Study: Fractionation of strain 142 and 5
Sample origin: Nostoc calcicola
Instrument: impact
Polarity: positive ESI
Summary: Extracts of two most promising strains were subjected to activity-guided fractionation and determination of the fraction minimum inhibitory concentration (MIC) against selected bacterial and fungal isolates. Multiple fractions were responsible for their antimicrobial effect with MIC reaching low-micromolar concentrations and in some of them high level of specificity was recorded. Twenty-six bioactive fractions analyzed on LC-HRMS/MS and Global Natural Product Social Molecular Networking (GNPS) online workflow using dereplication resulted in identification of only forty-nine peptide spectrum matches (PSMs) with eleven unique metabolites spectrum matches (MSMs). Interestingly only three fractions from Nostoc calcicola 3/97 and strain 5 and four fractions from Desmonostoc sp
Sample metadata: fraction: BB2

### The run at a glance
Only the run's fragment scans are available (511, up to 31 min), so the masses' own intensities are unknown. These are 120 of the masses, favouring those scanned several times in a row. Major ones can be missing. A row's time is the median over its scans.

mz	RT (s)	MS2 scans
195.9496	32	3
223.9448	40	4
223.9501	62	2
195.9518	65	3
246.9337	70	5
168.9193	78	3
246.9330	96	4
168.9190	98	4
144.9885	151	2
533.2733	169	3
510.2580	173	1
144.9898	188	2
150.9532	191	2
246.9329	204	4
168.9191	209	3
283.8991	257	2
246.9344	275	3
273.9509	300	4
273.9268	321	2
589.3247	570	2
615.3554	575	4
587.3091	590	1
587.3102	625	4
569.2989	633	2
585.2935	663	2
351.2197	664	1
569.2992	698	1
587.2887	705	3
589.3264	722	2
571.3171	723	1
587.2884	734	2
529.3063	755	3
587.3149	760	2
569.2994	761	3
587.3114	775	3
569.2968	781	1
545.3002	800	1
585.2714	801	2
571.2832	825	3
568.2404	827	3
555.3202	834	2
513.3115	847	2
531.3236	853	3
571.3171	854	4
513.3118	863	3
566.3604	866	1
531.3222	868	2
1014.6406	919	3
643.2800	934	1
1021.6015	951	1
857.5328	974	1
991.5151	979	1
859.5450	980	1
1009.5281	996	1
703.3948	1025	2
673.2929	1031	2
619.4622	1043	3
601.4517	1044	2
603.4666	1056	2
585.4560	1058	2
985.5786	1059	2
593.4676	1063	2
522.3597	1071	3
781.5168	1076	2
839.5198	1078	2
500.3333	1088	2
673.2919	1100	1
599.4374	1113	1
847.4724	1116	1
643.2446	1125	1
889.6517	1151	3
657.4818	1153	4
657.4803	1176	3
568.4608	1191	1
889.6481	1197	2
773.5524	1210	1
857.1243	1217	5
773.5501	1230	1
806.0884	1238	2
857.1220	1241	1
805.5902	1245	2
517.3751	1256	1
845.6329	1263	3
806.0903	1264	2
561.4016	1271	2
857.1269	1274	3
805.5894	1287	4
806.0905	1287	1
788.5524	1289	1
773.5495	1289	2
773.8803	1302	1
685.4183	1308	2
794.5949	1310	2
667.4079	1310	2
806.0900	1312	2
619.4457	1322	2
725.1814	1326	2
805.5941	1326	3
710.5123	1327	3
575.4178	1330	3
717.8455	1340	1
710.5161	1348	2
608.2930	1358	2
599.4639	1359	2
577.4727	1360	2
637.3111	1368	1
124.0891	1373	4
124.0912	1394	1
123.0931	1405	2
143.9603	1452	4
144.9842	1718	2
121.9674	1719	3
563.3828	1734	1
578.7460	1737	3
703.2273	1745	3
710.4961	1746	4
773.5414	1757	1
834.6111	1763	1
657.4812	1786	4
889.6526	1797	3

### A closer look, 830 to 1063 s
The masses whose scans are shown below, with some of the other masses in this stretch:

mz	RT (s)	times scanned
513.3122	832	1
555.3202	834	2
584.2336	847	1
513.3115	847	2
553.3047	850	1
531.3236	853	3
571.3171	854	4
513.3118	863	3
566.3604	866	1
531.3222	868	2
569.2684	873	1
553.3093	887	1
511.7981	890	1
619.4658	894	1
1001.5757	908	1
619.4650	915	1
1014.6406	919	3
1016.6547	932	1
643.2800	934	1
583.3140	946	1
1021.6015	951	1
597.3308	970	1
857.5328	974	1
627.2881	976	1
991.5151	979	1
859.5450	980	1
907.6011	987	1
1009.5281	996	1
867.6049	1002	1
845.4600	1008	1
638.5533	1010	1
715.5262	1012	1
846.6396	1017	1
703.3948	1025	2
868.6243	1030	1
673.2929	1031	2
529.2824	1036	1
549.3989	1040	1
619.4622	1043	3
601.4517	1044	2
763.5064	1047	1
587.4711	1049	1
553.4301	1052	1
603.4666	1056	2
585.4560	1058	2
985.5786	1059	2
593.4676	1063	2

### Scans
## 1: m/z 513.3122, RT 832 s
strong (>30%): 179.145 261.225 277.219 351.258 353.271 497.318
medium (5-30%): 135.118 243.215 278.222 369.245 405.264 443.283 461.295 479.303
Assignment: Neutral losses: C6H10O5 to 351.258. Tentative formulas, best first: C24H49O9S+, score 0.23. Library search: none.

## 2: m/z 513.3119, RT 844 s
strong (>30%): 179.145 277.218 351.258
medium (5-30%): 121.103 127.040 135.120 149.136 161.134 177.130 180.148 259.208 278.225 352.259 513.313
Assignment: Neutral losses: C6H10O5 to 351.258. Low-mass fragments fit 135.120 C10H15+, 121.103 C9H13+. No formula scored well. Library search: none.

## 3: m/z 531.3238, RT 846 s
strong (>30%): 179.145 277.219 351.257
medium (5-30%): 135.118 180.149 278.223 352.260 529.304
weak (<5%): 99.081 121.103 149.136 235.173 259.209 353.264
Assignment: Neutral losses: C6H12O6 to 351.257. Low-mass fragments fit 135.118 C10H15+. No formula scored well. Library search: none.

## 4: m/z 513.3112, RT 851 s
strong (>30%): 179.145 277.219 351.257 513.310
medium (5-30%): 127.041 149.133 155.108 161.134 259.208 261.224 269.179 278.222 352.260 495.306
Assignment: Neutral losses: C6H10O5 to 351.257. No formula scored well. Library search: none.

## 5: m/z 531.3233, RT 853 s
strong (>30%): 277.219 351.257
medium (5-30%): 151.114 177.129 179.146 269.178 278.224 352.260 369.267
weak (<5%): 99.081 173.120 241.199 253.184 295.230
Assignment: Neutral losses: C6H12O6 to 351.257. Tentative formulas, best first: C27H47O10+, score 0.12. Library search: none.

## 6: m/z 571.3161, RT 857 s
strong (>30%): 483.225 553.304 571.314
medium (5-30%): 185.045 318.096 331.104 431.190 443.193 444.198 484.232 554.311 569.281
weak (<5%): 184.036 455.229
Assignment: Neutral losses: H2O to 553.304. Tentative formulas, best first: C29H47O11+, score 0.78. The first would be C29H46O11 as [M+H]+. Assuming C29H47O11+: assigned ions: 553.304 C29H45O10+, 483.225 C24H35O10+, 455.229 C23H35O9+, 443.193 C21H31O10+, 431.190 C20H31O10+, 331.104 C14H19O9+, 185.045 C8H9O5+. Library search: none.

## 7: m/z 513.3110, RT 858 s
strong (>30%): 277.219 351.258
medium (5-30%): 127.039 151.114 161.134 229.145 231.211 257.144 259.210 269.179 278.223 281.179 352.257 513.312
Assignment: Neutral losses: C6H10O5 to 351.258. No formula scored well. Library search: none.

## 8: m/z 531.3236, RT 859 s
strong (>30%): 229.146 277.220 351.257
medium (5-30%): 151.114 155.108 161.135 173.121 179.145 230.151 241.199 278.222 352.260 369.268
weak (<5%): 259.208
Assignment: Neutral losses: C6H12O6 to 351.257. Tentative formulas, best first: C33H43N2O4+, score 0.14. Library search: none.

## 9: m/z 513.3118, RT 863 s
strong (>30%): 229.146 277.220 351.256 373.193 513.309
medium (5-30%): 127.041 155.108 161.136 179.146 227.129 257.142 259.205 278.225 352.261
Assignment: Neutral losses: C6H10O5 to 351.256. Tentative formulas, best first: C24H49O9S+, score 0.61. The first would be C24H48O9S as [M+H]+. Assuming C24H49O9S+: peaks explained: 373.193 C15H33O8S+, 259.205 C18H27O+, 257.142 C13H21O5+, 229.146 C12H21O4+, 227.129 C12H19O4+, 179.146 C12H19O+, 161.136 C9H21S+, 127.041 C6H7O3+. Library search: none.

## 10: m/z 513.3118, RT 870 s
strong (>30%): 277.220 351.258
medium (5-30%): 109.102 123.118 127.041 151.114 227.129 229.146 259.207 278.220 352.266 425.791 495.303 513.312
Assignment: Ion formula probably C27H45O9+. Confidence 0.53.
Peak assignments: 109.102: C8H13+ | 123.118: C9H15+ | 127.041: C6H7O3+ | 151.114: C10H15O+ | 227.129: C12H19O4+ | 229.146: C12H21O4+ | 259.207: C18H27O+ | 277.220: C18H29O2+ | 351.258: C21H35O4+ | 495.303: C27H43O8+ (loss of H2O) | 513.312: C27H45O9+ (precursor)

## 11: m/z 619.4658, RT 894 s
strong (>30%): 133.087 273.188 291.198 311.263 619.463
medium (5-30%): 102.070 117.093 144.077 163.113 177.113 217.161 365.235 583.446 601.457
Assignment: Ion formula probably C37H63O7+. Confidence 0.56.
Peak assignments: 117.093: C6H13O2+ | 163.113: C11H15O+ | 217.161: C15H21O+ | 273.188: C18H25O2+ | 291.198: C18H27O3+ | 311.263: C19H35O3+ | 365.235: C21H33O5+ | 583.446: C37H59O5+ (loss of 2 H2O) | 601.457: C37H61O6+ (loss of H2O) | 619.463: C37H63O7+ (precursor)

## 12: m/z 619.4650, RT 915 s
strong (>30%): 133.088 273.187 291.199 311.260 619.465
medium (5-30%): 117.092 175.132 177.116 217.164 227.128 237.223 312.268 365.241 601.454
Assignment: Ion formula probably C37H63O7+. Confidence 0.56.
Peak assignments: 117.092: C6H13O2+ | 227.128: C12H19O4+ | 237.223: C16H29O+ | 273.187: C18H25O2+ | 291.199: C18H27O3+ | 311.260: C19H35O3+ | 601.454: C37H61O6+ (loss of H2O) | 619.465: C37H63O7+ (precursor)

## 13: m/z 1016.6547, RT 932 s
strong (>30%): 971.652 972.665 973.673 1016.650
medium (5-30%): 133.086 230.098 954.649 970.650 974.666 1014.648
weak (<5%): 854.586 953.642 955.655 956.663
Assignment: Neutral losses: CO2 to 972.665, CH2O2 to 970.650. No formula scored well. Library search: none.

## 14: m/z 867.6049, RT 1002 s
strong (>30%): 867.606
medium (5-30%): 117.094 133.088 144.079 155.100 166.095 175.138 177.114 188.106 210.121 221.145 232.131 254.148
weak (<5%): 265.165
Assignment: Low-mass fragments fit 117.094 C6H13O2+. No formula scored well. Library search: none.

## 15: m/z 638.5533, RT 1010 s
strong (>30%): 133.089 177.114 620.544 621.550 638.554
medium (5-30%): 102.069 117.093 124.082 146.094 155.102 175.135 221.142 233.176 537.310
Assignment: Neutral losses: H2O to 620.544. Low-mass fragments fit 117.093 C6H13O2+. No formula scored well. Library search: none.

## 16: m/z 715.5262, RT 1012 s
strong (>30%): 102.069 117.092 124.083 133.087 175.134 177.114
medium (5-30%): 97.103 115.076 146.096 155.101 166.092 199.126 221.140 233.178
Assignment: Ion formula probably C36H75O13+. Confidence 0.58.
Peak assignments: 97.103: C7H13+ | 115.076: C6H11O2+ | 117.092: C6H13O2+ | 175.134: C9H19O3+

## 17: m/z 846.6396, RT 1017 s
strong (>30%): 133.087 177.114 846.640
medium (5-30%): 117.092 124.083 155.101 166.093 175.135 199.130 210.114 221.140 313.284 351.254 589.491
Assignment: No formula scored well. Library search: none.

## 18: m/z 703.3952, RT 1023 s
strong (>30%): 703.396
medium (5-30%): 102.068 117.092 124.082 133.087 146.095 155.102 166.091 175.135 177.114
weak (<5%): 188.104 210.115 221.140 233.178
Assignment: No formula scored well. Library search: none.

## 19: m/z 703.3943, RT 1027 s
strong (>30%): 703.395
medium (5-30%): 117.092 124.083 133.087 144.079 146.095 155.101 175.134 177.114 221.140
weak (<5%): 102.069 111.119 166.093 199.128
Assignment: Low-mass fragments fit 111.119 C8H15+. No formula scored well. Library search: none.

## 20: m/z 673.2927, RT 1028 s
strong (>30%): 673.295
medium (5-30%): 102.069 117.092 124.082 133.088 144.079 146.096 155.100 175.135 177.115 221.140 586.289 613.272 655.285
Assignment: Neutral losses: H2O to 655.285, C2H4O2 to 613.272. Tentative formulas, best first: C34H40F3N4O7+, score 0.50; C35H43F2N2O9+, score 0.50. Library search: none.

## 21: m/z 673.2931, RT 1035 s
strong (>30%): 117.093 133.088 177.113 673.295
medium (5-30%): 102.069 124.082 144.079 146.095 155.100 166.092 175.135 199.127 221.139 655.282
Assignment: Neutral losses: H2O to 655.282. No formula scored well. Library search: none.

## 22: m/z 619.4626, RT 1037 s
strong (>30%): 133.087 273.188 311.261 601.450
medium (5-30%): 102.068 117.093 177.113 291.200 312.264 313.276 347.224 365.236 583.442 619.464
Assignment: Ion formula probably C37H63O7+. Confidence 0.56.
Peak assignments: 117.093: C6H13O2+ | 273.188: C18H25O2+ | 291.200: C18H27O3+ | 311.261: C19H35O3+ | 313.276: C19H37O3+ | 347.224: C21H31O4+ | 365.236: C21H33O5+ | 583.442: C37H59O5+ (loss of 2 H2O) | 601.450: C37H61O6+ (loss of H2O) | 619.464: C37H63O7+ (precursor)

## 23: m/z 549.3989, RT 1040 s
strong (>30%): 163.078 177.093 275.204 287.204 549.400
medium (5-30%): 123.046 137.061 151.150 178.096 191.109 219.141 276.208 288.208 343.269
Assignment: The ion at 275.204 would be the monomer if this is a proton-bound dimer. Tentative formulas, best first: C36H53O4+, score 0.52. Assuming C36H53O4+: assigned ions: 343.269 C23H35O2+, 287.204 C19H27O2+, 275.204 C18H27O2+, 219.141 C14H19O2+, 191.109 C12H15O2+, 177.093 C11H13O2+, 163.078 C10H11O2+, 151.150 C11H19+, 137.061 C8H9O2+, 123.046 C7H7O2+. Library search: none.

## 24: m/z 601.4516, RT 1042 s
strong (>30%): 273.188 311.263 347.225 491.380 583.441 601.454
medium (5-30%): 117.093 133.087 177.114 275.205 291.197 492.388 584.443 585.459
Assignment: The ion is best explained as C37H61O6+.
Peak assignments: 117.093: C6H13O2+ | 273.188: C18H25O2+ | 275.205: C18H27O2+ | 291.197: C18H27O3+ | 311.263: C19H35O3+ | 347.225: C21H31O4+ | 491.380: C30H51O5+ | 583.441: C37H59O5+ (loss of H2O) | 601.454: C37H61O6+ (precursor)

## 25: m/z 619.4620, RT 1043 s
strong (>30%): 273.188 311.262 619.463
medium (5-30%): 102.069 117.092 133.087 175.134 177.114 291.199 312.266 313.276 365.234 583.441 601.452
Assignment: Ion formula probably C37H63O7+. Confidence 0.56.
Peak assignments: 117.092: C6H13O2+ | 175.134: C9H19O3+ | 273.188: C18H25O2+ | 291.199: C18H27O3+ | 311.262: C19H35O3+ | 313.276: C19H37O3+ | 365.234: C21H33O5+ | 583.441: C37H59O5+ (loss of 2 H2O) | 601.452: C37H61O6+ (loss of H2O) | 619.463: C37H63O7+ (precursor)

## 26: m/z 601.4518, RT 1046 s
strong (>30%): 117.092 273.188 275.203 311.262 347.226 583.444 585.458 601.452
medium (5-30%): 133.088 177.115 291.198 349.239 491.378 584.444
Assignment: Neutral losses: H2O to 583.444. Tentative formulas, best first: C37H61O6+, score 0.89. The first would be C37H60O6 as [M+H]+. Assuming C37H61O6+: assigned ions: 583.444 C37H59O5+, 491.378 C30H51O5+, 349.239 C21H33O4+, 347.226 C21H31O4+, 311.262 C19H35O3+, 291.198 C18H27O3+, 275.203 C18H27O2+, 273.188 C18H25O2+, 117.092 C6H13O2+. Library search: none.

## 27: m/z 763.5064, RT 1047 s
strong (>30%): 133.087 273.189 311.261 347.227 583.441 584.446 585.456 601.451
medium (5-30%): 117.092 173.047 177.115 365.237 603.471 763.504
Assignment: Neutral losses: C6H10O5 to 601.451, C6H12O6 to 583.441. No formula scored well. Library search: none.

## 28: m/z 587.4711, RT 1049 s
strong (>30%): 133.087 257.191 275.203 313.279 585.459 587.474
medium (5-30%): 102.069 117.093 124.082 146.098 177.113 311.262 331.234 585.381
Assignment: Ion formula probably C37H63O5+.
Peak assignments: 117.093: C6H13O2+ | 257.191: C18H25O+ | 275.203: C18H27O2+ | 311.262: C19H35O3+ | 313.279: C19H37O3+ | 587.474: C37H63O5+ (precursor)

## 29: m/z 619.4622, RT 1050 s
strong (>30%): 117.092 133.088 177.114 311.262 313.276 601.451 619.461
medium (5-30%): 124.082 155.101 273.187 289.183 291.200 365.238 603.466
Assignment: Ion formula probably C37H63O7+. Confidence 0.56.
Peak assignments: 117.092: C6H13O2+ | 273.187: C18H25O2+ | 289.183: C18H25O3+ | 291.200: C18H27O3+ | 311.262: C19H35O3+ | 313.276: C19H37O3+ | 365.238: C21H33O5+ | 601.451: C37H61O6+ (loss of H2O) | 619.461: C37H63O7+ (precursor)

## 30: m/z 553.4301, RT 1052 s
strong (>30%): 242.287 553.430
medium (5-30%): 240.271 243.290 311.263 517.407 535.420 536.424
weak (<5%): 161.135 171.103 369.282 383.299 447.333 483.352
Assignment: Neutral losses: H2O to 535.420, 2 H2O to 517.407. No formula scored well. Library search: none.

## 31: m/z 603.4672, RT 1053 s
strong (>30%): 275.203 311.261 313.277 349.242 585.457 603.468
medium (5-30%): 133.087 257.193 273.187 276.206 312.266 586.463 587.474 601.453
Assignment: Ion formula probably C37H63O6+.
Peak assignments: 257.193: C18H25O+ | 273.187: C18H25O2+ | 275.203: C18H27O2+ | 311.261: C19H35O3+ | 313.277: C19H37O3+ | 349.242: C21H33O4+ | 585.457: C37H61O5+ (loss of H2O) | 603.468: C37H63O6+ (precursor)

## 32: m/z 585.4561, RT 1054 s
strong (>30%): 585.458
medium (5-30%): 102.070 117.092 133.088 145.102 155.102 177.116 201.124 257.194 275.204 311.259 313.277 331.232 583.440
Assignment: Ion formula probably C37H61O5+.
Peak assignments: 117.092: C6H13O2+ | 145.102: C11H13+ | 257.194: C18H25O+ | 275.204: C18H27O2+ | 311.259: C19H35O3+ | 313.277: C19H37O3+ | 331.232: C21H31O3+ | 585.458: C37H61O5+ (precursor)

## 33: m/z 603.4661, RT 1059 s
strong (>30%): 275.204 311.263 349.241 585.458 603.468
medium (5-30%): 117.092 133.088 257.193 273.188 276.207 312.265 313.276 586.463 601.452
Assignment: Ion formula probably C37H63O6+.
Peak assignments: 117.092: C6H13O2+ | 257.193: C18H25O+ | 273.188: C18H25O2+ | 275.204: C18H27O2+ | 311.263: C19H35O3+ | 313.276: C19H37O3+ | 349.241: C21H33O4+ | 585.458: C37H61O5+ (loss of H2O) | 603.468: C37H63O6+ (precursor)

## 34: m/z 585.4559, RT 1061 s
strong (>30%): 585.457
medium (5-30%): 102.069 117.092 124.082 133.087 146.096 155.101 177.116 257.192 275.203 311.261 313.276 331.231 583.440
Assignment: Ion formula probably C37H61O5+.
Peak assignments: 117.092: C6H13O2+ | 257.192: C18H25O+ | 275.203: C18H27O2+ | 311.261: C19H35O3+ | 313.276: C19H37O3+ | 331.231: C21H31O3+ | 585.457: C37H61O5+ (precursor)

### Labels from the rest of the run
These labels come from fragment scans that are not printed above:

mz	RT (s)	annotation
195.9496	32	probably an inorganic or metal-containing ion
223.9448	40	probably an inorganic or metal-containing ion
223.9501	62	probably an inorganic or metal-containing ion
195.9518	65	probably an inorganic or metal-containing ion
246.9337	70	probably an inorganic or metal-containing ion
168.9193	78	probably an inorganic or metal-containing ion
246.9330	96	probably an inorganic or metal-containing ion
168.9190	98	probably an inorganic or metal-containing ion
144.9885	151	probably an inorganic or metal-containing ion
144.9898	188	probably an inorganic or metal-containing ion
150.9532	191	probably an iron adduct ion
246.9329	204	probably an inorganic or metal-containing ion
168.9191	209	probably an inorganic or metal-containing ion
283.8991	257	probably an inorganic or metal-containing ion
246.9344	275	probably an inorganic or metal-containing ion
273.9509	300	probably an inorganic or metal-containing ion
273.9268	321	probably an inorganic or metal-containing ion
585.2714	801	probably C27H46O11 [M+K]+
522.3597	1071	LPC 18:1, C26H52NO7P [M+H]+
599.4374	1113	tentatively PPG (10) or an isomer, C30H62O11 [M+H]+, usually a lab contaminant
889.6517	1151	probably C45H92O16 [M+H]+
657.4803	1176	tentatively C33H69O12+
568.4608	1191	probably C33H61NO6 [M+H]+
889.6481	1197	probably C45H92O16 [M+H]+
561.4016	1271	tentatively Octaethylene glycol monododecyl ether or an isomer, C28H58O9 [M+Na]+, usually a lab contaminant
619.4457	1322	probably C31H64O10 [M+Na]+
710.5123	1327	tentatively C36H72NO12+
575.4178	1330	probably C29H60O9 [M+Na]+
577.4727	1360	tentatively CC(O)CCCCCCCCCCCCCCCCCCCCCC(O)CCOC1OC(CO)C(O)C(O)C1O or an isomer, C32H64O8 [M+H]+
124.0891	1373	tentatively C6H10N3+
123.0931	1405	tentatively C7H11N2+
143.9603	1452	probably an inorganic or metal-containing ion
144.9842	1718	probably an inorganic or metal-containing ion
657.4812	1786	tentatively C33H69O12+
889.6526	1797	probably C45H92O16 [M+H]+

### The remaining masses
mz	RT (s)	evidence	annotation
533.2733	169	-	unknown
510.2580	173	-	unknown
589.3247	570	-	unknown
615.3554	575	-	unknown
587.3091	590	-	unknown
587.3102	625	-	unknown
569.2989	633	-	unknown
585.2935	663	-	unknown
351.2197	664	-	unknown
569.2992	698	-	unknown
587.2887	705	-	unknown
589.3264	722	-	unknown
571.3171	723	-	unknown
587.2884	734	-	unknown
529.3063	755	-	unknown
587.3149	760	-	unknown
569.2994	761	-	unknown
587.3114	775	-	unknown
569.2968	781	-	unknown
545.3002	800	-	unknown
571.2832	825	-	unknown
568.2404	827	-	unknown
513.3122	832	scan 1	unknown
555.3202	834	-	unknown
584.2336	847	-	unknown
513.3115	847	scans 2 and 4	unknown
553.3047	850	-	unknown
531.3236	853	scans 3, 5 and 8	unknown
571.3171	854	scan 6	unknown
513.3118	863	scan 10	tentatively C27H45O9+
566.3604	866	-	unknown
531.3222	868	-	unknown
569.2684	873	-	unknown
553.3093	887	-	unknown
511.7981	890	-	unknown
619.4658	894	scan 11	tentatively C37H63O7+
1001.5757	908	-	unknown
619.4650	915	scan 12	tentatively C37H63O7+
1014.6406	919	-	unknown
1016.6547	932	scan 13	unknown
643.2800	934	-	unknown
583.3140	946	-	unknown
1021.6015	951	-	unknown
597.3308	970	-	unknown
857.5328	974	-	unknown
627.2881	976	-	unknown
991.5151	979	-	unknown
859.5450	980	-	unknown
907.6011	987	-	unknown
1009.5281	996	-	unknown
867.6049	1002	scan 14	unknown
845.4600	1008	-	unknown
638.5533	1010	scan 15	unknown
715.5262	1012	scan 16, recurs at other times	tentatively C36H75O13+ (perhaps background, or a peak's tail)
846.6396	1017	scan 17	unknown
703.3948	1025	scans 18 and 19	unknown
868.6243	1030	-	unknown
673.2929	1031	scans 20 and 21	unknown
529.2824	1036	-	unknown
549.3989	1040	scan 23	unknown
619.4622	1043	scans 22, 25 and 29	tentatively C37H63O7+
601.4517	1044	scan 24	C37H61O6+
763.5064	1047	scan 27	unknown
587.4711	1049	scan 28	tentatively C37H63O5+
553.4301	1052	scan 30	unknown
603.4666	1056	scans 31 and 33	tentatively C37H63O6+
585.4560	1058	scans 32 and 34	tentatively C37H61O5+
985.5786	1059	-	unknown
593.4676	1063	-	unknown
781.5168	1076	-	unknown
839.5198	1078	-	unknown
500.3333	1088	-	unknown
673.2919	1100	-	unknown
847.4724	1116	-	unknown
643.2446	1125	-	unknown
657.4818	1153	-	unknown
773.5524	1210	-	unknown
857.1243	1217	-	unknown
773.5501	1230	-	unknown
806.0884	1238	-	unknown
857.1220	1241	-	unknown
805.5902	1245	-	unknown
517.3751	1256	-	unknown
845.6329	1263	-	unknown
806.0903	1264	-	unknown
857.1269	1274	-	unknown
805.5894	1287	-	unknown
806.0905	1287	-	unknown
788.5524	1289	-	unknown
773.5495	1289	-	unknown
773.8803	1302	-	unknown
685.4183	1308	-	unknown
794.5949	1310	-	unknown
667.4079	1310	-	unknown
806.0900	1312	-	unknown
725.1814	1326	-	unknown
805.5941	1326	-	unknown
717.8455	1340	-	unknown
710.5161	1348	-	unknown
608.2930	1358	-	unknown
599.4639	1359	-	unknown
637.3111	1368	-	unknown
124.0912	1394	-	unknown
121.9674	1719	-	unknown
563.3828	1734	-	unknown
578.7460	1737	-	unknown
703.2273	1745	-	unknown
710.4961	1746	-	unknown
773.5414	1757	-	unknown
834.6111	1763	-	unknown